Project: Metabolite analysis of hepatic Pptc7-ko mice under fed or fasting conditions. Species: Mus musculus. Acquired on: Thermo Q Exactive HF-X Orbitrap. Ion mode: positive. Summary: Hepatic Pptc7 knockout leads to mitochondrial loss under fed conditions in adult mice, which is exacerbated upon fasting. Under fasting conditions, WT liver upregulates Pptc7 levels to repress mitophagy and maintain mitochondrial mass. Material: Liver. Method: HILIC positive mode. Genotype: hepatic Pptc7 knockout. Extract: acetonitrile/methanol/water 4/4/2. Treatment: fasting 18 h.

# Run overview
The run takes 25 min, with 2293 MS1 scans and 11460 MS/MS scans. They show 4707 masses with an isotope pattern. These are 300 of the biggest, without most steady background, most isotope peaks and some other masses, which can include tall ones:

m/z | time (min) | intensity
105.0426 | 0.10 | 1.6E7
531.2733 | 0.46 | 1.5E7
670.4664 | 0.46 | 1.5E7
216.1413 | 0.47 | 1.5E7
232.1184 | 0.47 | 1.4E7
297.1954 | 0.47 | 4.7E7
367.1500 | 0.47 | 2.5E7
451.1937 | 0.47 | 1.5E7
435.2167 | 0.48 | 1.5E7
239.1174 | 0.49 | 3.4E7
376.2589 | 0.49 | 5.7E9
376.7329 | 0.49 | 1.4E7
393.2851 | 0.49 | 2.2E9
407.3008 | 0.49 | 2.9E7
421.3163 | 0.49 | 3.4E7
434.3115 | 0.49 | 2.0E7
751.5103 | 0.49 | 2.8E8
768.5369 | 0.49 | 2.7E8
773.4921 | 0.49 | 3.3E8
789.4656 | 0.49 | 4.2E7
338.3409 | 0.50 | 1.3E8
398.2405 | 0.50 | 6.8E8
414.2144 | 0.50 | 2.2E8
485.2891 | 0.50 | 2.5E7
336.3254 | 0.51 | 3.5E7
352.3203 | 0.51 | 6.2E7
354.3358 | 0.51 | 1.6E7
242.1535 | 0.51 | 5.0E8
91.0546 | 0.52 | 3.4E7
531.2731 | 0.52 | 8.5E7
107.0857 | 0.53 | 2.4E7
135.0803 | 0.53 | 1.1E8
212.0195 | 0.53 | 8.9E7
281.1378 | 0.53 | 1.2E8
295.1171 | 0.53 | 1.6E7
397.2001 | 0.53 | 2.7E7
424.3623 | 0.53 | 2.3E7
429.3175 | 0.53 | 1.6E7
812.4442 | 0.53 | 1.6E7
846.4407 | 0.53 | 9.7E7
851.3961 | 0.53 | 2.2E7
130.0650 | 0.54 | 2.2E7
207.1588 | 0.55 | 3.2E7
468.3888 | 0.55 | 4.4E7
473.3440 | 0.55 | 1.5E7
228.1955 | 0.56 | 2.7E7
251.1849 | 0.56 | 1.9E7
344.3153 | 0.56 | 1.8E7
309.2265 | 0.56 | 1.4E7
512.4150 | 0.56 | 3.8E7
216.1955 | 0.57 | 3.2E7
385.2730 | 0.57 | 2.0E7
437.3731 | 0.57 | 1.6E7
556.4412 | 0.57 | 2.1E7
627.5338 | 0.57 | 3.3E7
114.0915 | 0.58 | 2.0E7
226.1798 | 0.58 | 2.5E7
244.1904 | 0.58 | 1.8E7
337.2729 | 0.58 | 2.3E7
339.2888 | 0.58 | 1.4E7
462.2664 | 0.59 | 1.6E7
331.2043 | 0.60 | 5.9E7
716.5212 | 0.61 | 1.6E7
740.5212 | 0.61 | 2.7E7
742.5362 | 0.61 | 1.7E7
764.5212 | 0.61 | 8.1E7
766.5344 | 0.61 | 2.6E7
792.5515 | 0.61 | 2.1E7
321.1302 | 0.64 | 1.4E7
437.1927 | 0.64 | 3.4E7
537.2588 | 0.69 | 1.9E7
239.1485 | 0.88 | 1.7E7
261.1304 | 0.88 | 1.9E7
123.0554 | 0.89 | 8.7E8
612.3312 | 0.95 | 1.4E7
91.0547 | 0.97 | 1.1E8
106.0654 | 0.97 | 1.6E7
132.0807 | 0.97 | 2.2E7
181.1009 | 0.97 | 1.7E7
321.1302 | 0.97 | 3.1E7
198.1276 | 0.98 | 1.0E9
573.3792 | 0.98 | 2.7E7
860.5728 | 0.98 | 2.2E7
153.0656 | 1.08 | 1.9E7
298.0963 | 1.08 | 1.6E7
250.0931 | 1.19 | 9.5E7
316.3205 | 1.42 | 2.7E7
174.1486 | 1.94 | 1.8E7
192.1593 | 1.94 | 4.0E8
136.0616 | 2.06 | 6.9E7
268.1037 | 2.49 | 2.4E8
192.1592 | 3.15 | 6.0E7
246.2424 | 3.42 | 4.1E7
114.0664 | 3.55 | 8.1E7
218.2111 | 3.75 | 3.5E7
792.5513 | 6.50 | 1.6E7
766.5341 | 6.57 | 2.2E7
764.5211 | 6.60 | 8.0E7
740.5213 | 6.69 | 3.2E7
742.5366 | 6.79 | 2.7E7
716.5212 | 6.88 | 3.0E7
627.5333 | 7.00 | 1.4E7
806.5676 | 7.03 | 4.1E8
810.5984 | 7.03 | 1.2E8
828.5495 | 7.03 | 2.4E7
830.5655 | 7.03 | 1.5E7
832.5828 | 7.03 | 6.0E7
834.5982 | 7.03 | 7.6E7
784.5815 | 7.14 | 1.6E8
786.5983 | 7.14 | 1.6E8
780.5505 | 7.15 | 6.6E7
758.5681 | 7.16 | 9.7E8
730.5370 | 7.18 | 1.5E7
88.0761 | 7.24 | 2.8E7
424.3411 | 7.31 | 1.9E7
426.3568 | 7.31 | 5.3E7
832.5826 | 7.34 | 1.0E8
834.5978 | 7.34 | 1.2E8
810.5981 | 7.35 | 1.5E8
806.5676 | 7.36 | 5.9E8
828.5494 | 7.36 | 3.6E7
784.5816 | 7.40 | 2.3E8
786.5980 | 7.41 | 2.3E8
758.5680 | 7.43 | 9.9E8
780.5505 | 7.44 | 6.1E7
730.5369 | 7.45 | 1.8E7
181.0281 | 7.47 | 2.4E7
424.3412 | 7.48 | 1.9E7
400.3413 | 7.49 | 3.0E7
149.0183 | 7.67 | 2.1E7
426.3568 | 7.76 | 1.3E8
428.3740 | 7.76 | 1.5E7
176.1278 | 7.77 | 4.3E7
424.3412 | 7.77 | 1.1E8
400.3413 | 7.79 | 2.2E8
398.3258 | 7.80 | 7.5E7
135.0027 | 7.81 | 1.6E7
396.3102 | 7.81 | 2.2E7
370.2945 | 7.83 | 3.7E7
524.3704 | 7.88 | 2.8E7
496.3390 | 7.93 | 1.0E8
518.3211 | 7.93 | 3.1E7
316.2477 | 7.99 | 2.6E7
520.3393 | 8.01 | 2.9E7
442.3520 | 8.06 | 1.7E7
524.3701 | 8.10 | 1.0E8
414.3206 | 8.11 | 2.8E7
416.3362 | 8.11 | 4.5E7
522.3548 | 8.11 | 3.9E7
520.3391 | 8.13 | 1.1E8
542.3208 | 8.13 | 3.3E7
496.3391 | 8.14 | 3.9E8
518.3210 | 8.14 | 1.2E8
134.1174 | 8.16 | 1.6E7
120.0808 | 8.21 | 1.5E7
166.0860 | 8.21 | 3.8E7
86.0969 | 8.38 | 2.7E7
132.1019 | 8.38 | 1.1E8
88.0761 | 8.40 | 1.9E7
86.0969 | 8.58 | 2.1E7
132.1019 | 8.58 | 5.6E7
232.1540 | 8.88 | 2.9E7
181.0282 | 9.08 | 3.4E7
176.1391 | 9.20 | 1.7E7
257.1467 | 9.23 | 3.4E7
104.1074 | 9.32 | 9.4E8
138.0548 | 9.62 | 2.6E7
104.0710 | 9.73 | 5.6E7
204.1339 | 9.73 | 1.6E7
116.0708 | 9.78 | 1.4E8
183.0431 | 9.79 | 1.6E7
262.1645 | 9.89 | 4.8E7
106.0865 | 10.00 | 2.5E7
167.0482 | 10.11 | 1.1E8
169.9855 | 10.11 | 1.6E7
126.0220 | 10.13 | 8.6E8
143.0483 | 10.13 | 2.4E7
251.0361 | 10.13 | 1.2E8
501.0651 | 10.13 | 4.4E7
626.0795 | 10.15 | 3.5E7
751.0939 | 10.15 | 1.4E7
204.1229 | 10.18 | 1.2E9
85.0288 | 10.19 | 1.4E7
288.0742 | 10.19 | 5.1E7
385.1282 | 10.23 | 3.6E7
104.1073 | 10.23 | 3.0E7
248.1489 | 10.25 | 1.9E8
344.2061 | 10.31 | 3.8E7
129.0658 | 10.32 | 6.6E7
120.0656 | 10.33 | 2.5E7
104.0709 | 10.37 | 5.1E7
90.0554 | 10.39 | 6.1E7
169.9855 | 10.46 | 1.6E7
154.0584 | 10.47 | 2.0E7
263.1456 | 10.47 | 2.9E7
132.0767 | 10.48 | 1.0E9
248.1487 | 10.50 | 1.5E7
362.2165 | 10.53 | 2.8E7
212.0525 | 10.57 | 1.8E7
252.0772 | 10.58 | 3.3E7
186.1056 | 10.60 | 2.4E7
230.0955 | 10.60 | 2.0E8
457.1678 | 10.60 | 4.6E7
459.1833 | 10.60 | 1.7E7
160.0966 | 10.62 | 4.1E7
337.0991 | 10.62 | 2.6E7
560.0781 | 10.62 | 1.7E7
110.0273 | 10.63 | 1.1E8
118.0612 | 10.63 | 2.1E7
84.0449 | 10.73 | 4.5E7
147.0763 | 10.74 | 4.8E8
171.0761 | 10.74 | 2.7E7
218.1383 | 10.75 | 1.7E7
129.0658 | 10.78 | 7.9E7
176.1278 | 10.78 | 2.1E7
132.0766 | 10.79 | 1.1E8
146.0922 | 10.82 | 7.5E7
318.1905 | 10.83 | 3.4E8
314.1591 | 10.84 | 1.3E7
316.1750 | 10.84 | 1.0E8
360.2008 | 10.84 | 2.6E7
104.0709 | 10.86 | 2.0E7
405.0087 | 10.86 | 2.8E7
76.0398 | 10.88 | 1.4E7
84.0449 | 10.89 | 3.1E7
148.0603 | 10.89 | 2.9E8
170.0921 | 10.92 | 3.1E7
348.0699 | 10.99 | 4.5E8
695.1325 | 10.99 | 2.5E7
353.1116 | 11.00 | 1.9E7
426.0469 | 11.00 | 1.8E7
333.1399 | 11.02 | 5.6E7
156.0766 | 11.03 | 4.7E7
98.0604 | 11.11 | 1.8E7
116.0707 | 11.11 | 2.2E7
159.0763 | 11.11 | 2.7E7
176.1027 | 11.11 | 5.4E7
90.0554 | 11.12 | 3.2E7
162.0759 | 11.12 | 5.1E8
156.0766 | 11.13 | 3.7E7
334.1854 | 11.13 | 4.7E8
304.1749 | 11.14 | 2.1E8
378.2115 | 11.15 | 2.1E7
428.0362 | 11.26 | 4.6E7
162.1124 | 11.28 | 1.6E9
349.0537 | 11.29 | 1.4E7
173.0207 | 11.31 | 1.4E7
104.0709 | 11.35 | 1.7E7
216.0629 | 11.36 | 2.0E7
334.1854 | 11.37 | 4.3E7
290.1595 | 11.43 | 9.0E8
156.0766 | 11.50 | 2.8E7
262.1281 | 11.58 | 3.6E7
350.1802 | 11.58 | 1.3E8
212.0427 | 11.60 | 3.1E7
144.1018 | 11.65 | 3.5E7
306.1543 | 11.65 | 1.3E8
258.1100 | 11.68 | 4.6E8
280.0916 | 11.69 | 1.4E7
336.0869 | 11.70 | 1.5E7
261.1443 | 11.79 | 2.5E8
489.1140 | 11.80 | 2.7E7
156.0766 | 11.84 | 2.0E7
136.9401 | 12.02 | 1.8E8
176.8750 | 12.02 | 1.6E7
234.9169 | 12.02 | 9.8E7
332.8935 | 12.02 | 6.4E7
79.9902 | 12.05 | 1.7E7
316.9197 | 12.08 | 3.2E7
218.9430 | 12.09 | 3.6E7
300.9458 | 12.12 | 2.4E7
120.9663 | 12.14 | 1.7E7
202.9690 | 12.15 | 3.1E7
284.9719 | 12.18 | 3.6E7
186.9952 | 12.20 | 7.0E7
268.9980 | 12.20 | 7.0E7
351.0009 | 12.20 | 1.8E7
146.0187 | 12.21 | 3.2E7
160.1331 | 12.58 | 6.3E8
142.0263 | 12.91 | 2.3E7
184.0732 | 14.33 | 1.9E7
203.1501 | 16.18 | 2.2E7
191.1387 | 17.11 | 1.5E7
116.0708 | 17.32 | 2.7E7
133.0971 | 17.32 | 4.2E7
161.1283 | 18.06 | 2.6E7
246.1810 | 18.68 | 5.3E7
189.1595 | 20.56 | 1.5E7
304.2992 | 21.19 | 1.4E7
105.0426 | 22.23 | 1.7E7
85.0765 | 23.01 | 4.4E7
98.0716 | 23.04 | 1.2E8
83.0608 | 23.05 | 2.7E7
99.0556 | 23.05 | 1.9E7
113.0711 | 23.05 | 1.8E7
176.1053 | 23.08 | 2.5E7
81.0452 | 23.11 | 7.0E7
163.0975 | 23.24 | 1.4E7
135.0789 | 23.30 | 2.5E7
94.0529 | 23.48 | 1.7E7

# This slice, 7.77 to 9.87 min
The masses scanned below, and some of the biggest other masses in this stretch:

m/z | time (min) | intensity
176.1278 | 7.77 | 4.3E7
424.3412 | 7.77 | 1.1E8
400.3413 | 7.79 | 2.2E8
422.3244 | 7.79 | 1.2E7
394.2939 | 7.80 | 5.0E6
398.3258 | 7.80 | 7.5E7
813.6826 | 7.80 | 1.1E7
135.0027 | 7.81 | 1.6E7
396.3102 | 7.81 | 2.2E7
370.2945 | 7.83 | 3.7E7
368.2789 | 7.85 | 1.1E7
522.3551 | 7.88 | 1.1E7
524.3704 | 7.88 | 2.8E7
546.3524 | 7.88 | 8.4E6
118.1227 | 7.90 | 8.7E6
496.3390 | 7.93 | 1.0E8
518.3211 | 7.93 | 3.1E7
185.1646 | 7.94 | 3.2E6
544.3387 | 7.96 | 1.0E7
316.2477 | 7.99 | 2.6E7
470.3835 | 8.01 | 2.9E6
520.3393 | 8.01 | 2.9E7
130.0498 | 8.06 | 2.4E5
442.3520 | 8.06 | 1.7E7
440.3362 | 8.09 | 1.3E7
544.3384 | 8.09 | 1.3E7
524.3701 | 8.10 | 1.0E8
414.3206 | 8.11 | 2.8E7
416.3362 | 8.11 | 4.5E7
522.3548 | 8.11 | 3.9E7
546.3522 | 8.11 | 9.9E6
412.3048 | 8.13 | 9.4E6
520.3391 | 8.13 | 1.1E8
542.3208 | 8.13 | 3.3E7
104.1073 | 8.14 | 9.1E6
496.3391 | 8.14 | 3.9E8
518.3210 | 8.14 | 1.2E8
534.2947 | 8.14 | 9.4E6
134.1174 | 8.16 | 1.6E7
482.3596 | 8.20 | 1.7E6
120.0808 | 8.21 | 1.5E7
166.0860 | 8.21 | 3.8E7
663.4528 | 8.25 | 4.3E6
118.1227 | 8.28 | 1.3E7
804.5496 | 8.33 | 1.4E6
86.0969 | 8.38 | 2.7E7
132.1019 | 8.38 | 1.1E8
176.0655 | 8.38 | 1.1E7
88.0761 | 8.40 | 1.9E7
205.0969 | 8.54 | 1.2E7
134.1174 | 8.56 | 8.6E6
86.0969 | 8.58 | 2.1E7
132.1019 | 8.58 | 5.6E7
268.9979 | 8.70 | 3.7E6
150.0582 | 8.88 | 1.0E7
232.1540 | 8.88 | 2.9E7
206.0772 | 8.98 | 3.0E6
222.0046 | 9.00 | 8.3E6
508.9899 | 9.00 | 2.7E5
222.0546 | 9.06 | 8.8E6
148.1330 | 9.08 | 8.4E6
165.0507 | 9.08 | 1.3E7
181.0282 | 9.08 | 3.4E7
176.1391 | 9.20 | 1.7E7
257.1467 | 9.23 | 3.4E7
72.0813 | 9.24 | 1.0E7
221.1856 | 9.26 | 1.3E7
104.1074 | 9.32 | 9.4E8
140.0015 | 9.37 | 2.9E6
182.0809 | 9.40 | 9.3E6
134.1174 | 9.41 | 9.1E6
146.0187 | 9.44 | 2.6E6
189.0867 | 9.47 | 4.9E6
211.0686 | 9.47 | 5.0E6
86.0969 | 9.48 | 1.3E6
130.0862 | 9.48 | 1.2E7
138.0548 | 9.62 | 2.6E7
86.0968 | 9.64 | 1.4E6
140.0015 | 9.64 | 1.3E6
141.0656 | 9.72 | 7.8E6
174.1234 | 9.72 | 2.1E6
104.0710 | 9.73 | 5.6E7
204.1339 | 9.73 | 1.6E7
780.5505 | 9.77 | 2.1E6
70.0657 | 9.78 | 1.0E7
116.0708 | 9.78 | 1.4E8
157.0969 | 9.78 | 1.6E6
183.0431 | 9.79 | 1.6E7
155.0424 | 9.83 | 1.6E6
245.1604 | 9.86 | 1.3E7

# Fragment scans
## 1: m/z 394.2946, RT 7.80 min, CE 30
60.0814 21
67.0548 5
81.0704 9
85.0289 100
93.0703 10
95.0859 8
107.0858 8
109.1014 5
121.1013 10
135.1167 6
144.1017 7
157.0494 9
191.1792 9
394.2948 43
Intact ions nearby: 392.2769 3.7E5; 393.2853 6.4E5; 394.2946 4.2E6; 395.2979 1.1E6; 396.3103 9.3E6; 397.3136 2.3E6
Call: Ion formula C23H40NO4+; adduct and structure open. Class: Fatty Acyls.
Peaks: m/z 60.0814 C3H10N+; m/z 67.0548 C5H7+; m/z 81.0704 C6H9+; m/z 85.0289 C4H5O2+; m/z 93.0703 C7H9+; m/z 95.0859 C7H11+; m/z 107.0858 C8H11+; m/z 109.1014 C8H13+; m/z 121.1013 C9H13+; m/z 135.1167 C10H15+; m/z 144.1017 C7H14NO2+; m/z 157.0494 C7H9O4+; m/z 191.1792 C14H23+; m/z 394.2948 C23H40NO4+ (precursor)

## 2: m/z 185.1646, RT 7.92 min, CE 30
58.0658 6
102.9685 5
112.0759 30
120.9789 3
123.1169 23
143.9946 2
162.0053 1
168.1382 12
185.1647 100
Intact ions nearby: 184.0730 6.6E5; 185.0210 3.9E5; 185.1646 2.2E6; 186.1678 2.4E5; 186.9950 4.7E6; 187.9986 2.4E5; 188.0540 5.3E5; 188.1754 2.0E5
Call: Ion formula C10H21N2O+; adduct and structure open.
Peaks: m/z 58.0658 C3H8N+; m/z 112.0759 C6H10NO+ loss of C4H11N; m/z 123.1169 C9H15+ loss of CH6N2O; m/z 168.1382 C10H18NO+ loss of NH3; m/z 185.1647 C10H21N2O+ (precursor)

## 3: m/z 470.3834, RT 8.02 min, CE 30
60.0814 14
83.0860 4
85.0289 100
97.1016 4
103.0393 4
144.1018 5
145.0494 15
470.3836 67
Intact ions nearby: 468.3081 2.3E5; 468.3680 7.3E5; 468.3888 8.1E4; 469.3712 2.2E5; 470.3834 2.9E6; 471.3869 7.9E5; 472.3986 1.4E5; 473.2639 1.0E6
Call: [M+H]+ of CAR 20:1;O, C27H51NO5 (rule-based lipid annotation).
Peaks: m/z 60.0814 C3H10N+; m/z 83.0860 C6H11+; m/z 85.0289 C4H5O2+; m/z 97.1016 C7H13+; m/z 103.0393 C4H7O3+; m/z 144.1018 C7H14NO2+; m/z 145.0494 C6H9O4+; m/z 470.3836 C27H52NO5+ (precursor)

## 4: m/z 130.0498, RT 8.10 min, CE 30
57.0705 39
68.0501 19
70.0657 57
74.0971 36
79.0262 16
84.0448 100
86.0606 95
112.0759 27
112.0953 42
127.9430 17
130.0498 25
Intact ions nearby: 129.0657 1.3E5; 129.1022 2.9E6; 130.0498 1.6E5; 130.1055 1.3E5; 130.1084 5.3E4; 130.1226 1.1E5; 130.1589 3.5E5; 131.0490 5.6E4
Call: Ion formula C5H8NO3+; adduct and structure open. Possibly formed in the source.
Peaks: m/z 68.0501 C4H6N+ loss of CH2O3; m/z 84.0448 C4H6NO+ loss of CH2O2; m/z 86.0606 C4H8NO+ loss of CO2; m/z 130.0498 C5H8NO3+ (precursor)

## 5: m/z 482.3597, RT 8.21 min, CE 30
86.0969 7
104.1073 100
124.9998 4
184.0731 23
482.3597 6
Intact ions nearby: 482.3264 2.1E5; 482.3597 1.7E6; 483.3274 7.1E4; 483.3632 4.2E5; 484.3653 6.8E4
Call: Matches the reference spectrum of LPC O-16:0: C24H52NO6P, ion [M+H]+.
Peaks: m/z 86.0969 C5H12N+; m/z 104.1073 C5H14NO+; m/z 124.9998 C2H6O4P+; m/z 184.0731 C5H15NO4P+; m/z 482.3597 C24H53NO6P+ (precursor)

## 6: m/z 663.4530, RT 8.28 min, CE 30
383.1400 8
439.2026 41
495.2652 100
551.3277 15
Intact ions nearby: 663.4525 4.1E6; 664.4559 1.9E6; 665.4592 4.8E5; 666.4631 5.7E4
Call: Tentatively Tris(2,4-di-tert-butylphenyl)phosphate, CC(C)(C)c1ccc(OP(=O)(Oc2ccc(C(C)(C)C)cc2C(C)(C)C)Oc2ccc(C(C)(C)C)cc2C(C)(C)C)c(C(C)(C)C)c1 (C42H63O4P, [M+H]+).
Candidates for C42H63O4P [M+H]+, with the chance of each: Tris(2,4-di-tert-butylphenyl)phosphate, CC(C)(C)c1ccc(OP(=O)(Oc2ccc(C(C)(C)C)cc2C(C)(C)C)Oc2ccc(C(C)(C)C)cc2C(C)(C)C)c(C(C)(C)C)c1, p=51%; tris(3,5-ditert-butylphenyl) phosphate, CC(C)(C)c1cc(OP(=O)(Oc2cc(C(C)(C)C)cc(C(C)(C)C)c2)Oc2cc(C(C)(C)C)cc(C(C)(C)C)c2)cc(C(C)(C)C)c1, p=4%; not listed, p=45%
Peaks: m/z 439.2026 C26H32O4P+; m/z 495.2652 C30H40O4P+; m/z 551.3277 C34H48O4P+

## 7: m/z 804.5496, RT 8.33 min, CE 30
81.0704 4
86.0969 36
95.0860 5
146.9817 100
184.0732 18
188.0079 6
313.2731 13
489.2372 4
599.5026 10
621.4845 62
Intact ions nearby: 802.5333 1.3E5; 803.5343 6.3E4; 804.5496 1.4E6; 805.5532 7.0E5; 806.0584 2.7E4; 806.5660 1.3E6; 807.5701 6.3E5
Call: C44H80NNaO8P+; most likely C44H80NO8P as [M+Na]+. No structure assigned.
Peaks: m/z 81.0704 C6H9+; m/z 86.0969 C5H12N+; m/z 95.0860 C7H11+; m/z 146.9817 C2H5NaO4P+; m/z 188.0079 C4H8NNaO4P+; m/z 489.2372 C25H39NaO6P+

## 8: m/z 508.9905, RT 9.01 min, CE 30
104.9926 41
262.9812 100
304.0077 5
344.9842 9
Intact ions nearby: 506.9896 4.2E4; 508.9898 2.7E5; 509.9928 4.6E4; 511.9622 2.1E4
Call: Reads as inorganic or metal-containing ion.

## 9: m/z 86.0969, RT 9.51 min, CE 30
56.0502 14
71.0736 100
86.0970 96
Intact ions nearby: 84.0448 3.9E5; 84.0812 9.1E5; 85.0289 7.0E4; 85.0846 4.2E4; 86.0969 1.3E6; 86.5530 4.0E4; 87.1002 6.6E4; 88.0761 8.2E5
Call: Best ion formula, uncertain: C5H12N+.
Candidates, with the chance of each: n,n,n-trimethylethenaminium, C=C[N+](C)(C)C as [M]+, p=17%; diethyl(methanidylidene)azanium, [CH-]=[N+](CC)CC as [M+H]+, p=7%; N-ethenyl-N-methylethanamine, C=CN(C)CC as [M+H]+, p=3%; not listed, p=73%
Peaks: m/z 56.0502 C3H6N+ loss of C2H6; m/z 86.0970 C5H12N+ (precursor)

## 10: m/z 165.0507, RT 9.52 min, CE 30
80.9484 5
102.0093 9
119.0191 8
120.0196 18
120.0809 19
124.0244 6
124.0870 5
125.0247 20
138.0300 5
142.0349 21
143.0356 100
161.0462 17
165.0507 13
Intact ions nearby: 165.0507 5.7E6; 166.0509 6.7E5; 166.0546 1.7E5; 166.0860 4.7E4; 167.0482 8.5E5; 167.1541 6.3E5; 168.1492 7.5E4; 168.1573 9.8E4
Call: Likely magnesium adduct ion: MgC6H9N2O2+. A better scan would help confirm this.

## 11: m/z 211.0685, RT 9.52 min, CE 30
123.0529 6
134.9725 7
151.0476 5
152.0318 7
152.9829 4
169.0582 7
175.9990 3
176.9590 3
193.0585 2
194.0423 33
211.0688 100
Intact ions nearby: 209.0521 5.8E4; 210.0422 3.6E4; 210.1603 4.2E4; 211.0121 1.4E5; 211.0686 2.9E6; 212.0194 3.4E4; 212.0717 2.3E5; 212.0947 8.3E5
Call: [M+Na]+ of C7H12N2O4, probably Aceglutamide, CC(=O)NC(CCC(N)=O)C(=O)O.
Candidates for C7H12N2O4 [M+Na]+, with the chance of each: Aceglutamide, CC(=O)NC(CCC(N)=O)C(=O)O, p=86%; not listed, p=14%
Peaks: m/z 123.0529 C4H8N2NaO+ loss of C3H4O3; m/z 151.0476 C5H8N2NaO2+ loss of C2H4O2; m/z 152.0318 C5H7NNaO3+ loss of C2H5NO; m/z 169.0582 C5H10N2NaO3+ loss of C2H2O; m/z 193.0585 C7H10N2NaO3+ loss of H2O; m/z 194.0423 C7H9NNaO4+ loss of NH3; m/z 211.0688 C7H12N2NaO4+ (precursor)

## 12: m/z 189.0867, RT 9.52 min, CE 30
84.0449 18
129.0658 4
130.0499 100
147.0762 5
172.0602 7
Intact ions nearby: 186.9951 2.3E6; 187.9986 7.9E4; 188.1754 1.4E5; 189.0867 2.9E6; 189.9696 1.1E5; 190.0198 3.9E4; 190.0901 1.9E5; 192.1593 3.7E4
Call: Appears at about the same time as scan 11, and the two masses fit one molecule, C7H12N2O4, as [M+Na]+ there and [M+H]+ here. Neutral formula C7H12N2O4 ([M+H]+); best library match Aceglutamide, SMILES CC(O)=NC(CCC(=N)O)C(=O)O.
Peaks: m/z 84.0449 C4H6NO+; m/z 129.0658 C5H9N2O2+ loss of C2H4O2; m/z 130.0499 C5H8NO3+ loss of C2H5NO; m/z 147.0762 C5H11N2O3+ loss of C2H2O; m/z 172.0602 C7H10NO4+ loss of NH3

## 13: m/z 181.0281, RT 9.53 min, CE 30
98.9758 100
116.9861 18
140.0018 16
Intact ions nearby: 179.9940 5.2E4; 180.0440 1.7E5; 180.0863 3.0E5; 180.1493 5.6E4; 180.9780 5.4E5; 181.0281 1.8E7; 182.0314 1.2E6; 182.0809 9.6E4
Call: Likely calcium adduct ion: CaC6H9N2O2+.

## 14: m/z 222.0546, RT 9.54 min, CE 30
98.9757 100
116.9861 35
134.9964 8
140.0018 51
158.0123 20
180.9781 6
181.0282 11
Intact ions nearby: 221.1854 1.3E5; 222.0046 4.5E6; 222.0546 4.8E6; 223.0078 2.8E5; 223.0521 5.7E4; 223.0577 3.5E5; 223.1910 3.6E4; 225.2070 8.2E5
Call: Likely calcium adduct ion: CaC8H12N3O2+.

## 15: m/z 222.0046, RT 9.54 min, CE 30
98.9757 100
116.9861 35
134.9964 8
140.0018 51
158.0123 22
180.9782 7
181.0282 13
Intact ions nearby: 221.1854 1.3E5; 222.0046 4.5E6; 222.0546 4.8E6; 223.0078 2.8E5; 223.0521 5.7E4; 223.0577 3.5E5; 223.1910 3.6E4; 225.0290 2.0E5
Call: Likely calcium adduct ion: CaC5H10O7+. The spectrum may be mixed.

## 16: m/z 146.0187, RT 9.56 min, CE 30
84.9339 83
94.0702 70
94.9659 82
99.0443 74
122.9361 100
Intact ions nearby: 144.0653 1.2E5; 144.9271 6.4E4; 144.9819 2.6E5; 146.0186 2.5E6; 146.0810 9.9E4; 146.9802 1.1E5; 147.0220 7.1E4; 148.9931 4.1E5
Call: Reads as inorganic or metal-containing ion.

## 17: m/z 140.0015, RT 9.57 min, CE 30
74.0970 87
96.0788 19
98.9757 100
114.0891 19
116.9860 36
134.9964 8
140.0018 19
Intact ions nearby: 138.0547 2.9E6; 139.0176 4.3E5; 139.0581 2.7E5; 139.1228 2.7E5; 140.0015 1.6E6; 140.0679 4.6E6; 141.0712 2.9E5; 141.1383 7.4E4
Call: Best ion formula, uncertain: C2H6NO4S+. The call may need more than this one scan. The spectrum may be mixed.

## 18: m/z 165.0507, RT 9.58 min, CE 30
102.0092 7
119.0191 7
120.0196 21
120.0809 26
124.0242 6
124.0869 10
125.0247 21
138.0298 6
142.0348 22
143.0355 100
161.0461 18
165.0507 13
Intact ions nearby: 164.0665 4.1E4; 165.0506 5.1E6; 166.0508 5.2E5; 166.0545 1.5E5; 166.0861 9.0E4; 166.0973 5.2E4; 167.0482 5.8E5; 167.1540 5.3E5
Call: Unknown.

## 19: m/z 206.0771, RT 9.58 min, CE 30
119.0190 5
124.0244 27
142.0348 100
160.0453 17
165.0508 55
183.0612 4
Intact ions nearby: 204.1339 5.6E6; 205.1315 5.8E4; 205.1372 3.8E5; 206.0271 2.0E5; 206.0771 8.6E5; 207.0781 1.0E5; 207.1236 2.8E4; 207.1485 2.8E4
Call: Likely magnesium adduct ion: MgC8H12N3O2+.

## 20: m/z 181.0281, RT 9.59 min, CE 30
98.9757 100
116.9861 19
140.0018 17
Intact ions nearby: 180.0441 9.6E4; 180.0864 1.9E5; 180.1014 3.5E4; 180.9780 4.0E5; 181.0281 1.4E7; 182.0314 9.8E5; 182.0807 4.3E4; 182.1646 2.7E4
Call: Likely calcium adduct ion: CaC6H9N2O2+.

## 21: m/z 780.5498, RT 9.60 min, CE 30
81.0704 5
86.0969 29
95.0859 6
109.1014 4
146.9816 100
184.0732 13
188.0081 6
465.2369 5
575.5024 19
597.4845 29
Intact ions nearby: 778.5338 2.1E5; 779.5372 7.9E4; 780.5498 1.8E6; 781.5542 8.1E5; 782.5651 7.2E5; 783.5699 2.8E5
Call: C42H80NNaO8P+; most likely C42H80NO8P as [M+Na]+. No structure assigned.
Peaks: m/z 81.0704 C6H9+; m/z 86.0969 C5H12N+; m/z 95.0859 C7H11+; m/z 109.1014 C8H13+; m/z 146.9816 C2H5NaO4P+; m/z 188.0081 C4H8NNaO4P+; m/z 575.5024 C35H68NaO4+

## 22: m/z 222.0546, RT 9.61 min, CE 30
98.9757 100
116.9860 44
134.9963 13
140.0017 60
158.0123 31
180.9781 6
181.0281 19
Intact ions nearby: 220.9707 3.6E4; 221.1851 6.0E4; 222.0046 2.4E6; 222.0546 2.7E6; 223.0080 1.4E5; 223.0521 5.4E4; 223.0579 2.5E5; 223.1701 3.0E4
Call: Likely calcium adduct ion: CaC8H12N3O2+.

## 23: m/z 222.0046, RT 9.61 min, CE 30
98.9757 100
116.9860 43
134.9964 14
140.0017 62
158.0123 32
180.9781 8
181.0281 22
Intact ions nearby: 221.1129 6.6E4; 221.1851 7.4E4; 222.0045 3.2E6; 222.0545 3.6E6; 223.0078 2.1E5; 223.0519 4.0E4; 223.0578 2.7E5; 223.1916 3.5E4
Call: Likely calcium adduct ion: CaC6H9NO4Na+. The spectrum may be mixed.

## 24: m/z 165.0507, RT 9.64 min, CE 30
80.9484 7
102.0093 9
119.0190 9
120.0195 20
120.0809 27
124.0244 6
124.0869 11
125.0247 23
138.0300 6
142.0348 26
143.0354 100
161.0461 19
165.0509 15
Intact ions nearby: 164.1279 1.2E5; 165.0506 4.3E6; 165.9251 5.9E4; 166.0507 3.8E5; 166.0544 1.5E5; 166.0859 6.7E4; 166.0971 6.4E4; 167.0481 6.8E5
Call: Likely magnesium adduct ion: MgC6H9N2O2+. A better scan would help confirm this.

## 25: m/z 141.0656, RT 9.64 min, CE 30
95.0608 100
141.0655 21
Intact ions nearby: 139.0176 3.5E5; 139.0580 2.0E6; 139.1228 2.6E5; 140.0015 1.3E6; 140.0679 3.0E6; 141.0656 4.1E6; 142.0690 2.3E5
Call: C6H9N2O2+; most likely C6H8N2O2 as [M+H]+. No structure assigned.
Candidates for C6H8N2O2 [M+H]+, with the chance of each: Methylimidazoleacetic acid, Cn1cnc(CC(=O)O)c1, p=11%; not listed, p=89%
Peaks: m/z 95.0608 C5H7N2+ loss of CH2O2; m/z 141.0655 C6H9N2O2+ (precursor)

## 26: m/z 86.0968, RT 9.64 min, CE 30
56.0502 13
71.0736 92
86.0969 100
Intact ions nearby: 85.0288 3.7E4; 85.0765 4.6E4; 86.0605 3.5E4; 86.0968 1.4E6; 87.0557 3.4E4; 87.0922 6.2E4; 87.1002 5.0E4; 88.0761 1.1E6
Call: Best ion formula, uncertain: C5H12N+.
Candidates, with the chance of each: n,n,n-trimethylethenaminium, C=C[N+](C)(C)C as [M]+, p=17%; diethyl(methanidylidene)azanium, [CH-]=[N+](CC)CC as [M+H]+, p=7%; N-ethenyl-N-methylethanamine, C=CN(C)CC as [M+H]+, p=3%; not listed, p=73%
Peaks: m/z 56.0502 C3H6N+ loss of C2H6; m/z 86.0969 C5H12N+ (precursor)

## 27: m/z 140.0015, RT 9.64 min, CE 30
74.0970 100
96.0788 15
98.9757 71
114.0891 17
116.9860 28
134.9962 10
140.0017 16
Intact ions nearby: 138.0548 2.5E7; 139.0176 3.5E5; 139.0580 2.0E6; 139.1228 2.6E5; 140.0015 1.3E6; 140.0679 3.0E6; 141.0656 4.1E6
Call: Best ion formula, uncertain: C2H6NO4S+. The call may need more than this one scan. The spectrum may be mixed.

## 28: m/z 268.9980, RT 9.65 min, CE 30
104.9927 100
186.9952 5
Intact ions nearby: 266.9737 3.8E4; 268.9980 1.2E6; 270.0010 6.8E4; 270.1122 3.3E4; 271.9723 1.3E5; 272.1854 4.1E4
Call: Likely salt cluster ion: C6H9O6Na4+. A better scan would help confirm this.

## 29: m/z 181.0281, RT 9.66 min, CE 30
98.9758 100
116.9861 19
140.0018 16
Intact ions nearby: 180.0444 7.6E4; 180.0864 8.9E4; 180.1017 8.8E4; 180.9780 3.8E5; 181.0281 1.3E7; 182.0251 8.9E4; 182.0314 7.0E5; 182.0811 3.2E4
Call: Likely calcium adduct ion: CaC6H9N2O2+.

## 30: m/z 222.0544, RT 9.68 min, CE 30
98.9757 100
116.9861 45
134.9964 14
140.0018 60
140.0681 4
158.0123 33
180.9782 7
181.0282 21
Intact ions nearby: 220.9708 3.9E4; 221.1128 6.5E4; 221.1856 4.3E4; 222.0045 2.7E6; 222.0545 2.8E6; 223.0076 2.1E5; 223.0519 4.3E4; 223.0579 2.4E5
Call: Likely calcium adduct ion: CaC8H12N3O2+.

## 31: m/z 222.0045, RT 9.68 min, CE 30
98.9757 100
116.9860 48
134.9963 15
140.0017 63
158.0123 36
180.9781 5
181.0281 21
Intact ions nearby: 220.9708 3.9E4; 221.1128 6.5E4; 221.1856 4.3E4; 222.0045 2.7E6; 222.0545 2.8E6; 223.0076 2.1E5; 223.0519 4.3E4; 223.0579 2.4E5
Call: Likely calcium adduct ion: CaC6H9NO4Na+. The spectrum may be mixed.

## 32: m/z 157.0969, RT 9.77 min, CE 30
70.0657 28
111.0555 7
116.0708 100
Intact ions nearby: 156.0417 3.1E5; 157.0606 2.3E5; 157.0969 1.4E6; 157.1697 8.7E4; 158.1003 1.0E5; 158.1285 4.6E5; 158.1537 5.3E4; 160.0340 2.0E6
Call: Ion formula C7H13N2O2+; adduct and structure open. Possibly formed in the source.
Peaks: m/z 70.0657 C4H8N+ loss of C3H5NO2; m/z 111.0555 C5H7N2O+ loss of C2H6O; m/z 116.0708 C5H10NO2+ loss of C2H3N

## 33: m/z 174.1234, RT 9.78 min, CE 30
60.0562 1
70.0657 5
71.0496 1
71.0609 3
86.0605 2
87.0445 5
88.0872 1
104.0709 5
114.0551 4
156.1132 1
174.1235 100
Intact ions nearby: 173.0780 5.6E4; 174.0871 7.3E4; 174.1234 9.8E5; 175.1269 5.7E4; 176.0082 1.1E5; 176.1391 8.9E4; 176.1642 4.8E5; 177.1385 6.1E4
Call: C7H16N3O2+; most likely C7H15N3O2 as [M+H]+. No structure assigned. Class: Carboxylic acids and derivatives.
Candidates for C7H15N3O2 [M+H]+, with the chance of each: CN=C(NC)NCCCC(=O)O (in silico), p=16%; NIO, CC(=N)NCCCC(N)C(=O)O, p=4%; not listed, p=80%
Peaks: m/z 70.0657 C4H8N+; m/z 71.0496 C4H7O+; m/z 71.0609 C3H7N2+; m/z 86.0605 C4H8NO+ loss of C3H8N2O; m/z 87.0445 C4H7O2+ loss of C3H9N3; m/z 88.0872 C3H10N3+ loss of C4H6O2; m/z 104.0709 C4H10NO2+ loss of C3H6N2; m/z 114.0551 C5H8NO2+ loss of C2H8N2; m/z 156.1132 C7H14N3O+ loss of H2O; m/z 174.1235 C7H16N3O2+ (precursor)

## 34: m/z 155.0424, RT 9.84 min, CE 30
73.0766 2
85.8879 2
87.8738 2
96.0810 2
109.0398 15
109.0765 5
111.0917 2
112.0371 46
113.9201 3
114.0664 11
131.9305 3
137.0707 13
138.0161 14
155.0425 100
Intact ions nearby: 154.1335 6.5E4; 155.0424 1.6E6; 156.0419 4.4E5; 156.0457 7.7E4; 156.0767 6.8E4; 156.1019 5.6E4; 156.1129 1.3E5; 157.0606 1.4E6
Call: C4H8N2NaO3+; most likely C4H8N2O3 as [M+Na]+. No structure assigned.
Candidates for C4H8N2O3 [M+Na]+, with the chance of each: 2-(carbamoylamino)propanoic acid, CC(NC(N)=O)C(=O)O, p=38%; not listed, p=62%
Peaks: m/z 112.0371 C3H7NNaO2+ loss of HNCO; m/z 138.0161 C4H5NNaO3+ loss of NH3; m/z 155.0425 C4H8N2NaO3+ (precursor)

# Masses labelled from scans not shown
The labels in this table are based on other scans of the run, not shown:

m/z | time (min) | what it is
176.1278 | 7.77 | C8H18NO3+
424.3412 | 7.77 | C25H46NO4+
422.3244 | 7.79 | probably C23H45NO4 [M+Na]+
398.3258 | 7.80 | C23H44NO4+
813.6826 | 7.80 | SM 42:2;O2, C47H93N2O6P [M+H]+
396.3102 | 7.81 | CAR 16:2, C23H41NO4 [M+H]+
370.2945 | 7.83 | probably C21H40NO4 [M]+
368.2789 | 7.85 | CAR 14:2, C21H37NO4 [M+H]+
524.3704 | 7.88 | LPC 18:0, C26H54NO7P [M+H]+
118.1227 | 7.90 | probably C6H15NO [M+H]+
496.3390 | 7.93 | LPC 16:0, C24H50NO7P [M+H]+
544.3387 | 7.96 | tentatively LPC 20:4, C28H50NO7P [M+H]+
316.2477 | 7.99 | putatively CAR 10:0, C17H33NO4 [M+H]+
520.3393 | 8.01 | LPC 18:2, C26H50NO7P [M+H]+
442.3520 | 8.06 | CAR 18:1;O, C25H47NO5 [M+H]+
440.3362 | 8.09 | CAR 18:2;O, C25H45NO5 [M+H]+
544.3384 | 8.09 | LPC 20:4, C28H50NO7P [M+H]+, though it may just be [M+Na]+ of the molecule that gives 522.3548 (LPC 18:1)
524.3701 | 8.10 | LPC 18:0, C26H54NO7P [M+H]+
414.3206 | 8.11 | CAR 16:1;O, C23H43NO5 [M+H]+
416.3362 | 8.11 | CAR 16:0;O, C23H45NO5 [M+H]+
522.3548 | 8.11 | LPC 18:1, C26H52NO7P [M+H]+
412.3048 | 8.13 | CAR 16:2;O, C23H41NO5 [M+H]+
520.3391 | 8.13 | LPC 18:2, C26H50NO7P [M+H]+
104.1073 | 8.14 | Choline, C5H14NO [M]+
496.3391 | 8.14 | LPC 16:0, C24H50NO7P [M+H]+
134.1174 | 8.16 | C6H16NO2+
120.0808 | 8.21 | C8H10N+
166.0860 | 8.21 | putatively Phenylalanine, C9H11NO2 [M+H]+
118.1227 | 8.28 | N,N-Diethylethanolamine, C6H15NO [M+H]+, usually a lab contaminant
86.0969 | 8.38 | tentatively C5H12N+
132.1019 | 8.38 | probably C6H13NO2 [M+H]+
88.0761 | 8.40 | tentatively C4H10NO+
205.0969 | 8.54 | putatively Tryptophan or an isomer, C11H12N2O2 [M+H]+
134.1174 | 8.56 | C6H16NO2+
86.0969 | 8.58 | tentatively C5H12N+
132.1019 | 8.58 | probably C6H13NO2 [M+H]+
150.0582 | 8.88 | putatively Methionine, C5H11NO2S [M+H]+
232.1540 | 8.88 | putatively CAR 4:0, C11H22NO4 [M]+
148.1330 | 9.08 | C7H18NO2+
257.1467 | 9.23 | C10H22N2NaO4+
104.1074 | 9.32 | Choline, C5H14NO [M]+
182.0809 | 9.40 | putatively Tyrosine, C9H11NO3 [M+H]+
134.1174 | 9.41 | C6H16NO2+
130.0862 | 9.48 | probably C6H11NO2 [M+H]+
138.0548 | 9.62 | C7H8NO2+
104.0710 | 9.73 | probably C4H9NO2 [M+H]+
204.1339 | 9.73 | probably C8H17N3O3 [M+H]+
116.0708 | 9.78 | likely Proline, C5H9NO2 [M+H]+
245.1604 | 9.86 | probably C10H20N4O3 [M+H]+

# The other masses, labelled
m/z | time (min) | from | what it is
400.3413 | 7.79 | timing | probably [M+H]+ of the molecule that gives 422.3244 (C23H45NO4)
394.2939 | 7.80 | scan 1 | C23H40NO4+
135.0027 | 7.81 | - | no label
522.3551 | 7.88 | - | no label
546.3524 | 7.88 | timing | probably [M+Na]+ of the molecule that gives 524.3704 (LPC 18:0)
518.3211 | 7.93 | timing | probably [M+Na]+ of the molecule that gives 496.3390 (LPC 16:0)
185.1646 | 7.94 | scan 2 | C10H21N2O+
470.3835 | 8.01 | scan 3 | CAR 20:1;O, C27H51NO5 [M+H]+
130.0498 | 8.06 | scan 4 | C5H8NO3+
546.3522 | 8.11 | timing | probably [M+Na]+ of the molecule that gives 524.3701 (LPC 18:0)
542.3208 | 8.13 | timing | probably [M+Na]+ of the molecule that gives 520.3391 (LPC 18:2)
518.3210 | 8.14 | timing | probably [M+Na]+ of the molecule that gives 496.3391 (LPC 16:0)
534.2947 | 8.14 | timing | probably [M+K]+ of the molecule that gives 496.3391 (LPC 16:0)
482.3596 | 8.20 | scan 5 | putatively LPC O-16:0, C24H52NO6P [M+H]+
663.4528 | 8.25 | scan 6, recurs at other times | tentatively Tris(2,4-di-tert-butylphenyl)phosphate, C42H63O4P [M+H]+, usually a lab contaminant (perhaps background, or a peak's tail)
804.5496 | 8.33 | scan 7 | probably C44H80NO8P [M+Na]+
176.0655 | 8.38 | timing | probably [M+2Na-H]+ of the molecule that gives 132.1019 (C6H13NO2)
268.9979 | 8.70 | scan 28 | probably a salt cluster ion
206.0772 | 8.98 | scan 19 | probably a magnesium adduct ion
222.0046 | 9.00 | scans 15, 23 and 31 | probably a calcium adduct ion
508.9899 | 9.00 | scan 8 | probably an inorganic or metal-containing ion
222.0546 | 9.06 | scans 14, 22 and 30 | probably a calcium adduct ion
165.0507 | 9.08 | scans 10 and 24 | probably a magnesium adduct ion
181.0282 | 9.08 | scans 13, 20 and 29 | probably a calcium adduct ion
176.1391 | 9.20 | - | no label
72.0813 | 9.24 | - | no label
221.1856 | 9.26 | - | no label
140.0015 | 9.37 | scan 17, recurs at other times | tentatively C2H6NO4S+ (the spectrum may be mixed) (perhaps background, or a peak's tail)
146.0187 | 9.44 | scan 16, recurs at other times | probably an inorganic or metal-containing ion (perhaps background, or a peak's tail)
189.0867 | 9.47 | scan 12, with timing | probably [M+H]+ of the molecule that gives 211.0686 (likely Aceglutamide)
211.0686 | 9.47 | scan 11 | likely Aceglutamide, C7H12N2O4 [M+Na]+
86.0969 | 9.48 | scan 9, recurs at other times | tentatively C5H12N+ (perhaps background, or a peak's tail)
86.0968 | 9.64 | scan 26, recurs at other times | tentatively C5H12N+ (perhaps background, or a peak's tail)
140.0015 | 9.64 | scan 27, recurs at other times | tentatively C2H6NO4S+ (the spectrum may be mixed) (perhaps background, or a peak's tail)
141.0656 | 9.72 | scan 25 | probably C6H8N2O2 [M+H]+
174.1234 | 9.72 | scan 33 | probably C7H15N3O2 [M+H]+
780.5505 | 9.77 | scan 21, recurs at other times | probably C42H80NO8P [M+Na]+ (perhaps background, or a peak's tail)
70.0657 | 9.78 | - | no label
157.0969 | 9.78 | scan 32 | C7H13N2O2+
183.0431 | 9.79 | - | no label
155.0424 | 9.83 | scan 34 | probably C4H8N2O3 [M+Na]+

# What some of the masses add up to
- At 7.79 min, 2 masses probably come from one molecule, C23H45NO4: 422.3244 [M+Na]+ and 400.3413 [M+H]+.
- At 7.88 min, 2 masses probably come from one molecule, LPC 18:0 (C26H54NO7P): 524.3704 [M+H]+ and 546.3524 [M+Na]+.
- At 7.93 min, 2 masses probably come from one molecule, LPC 16:0 (C24H50NO7P): 496.3390 [M+H]+ and 518.3211 [M+Na]+.
- At 8.10 min, 2 masses probably come from one molecule, LPC 18:0 (C26H54NO7P): 524.3701 [M+H]+ and 546.3522 [M+Na]+.
- At 8.13 min, 2 masses probably come from one molecule, LPC 18:2 (C26H50NO7P): 520.3391 [M+H]+ and 542.3208 [M+Na]+.
- At 8.14 min, 3 masses probably come from one molecule, LPC 16:0 (C24H50NO7P): 496.3391 [M+H]+, 518.3210 [M+Na]+ and 534.2947 [M+K]+.
- At 8.38 min, 2 masses probably come from one molecule, C6H13NO2: 132.1019 [M+H]+ and 176.0655 [M+2Na-H]+.
- At 9.47 min, 2 masses probably come from one molecule, likely Aceglutamide (C7H12N2O4): 211.0686 [M+Na]+ and 189.0867 [M+H]+.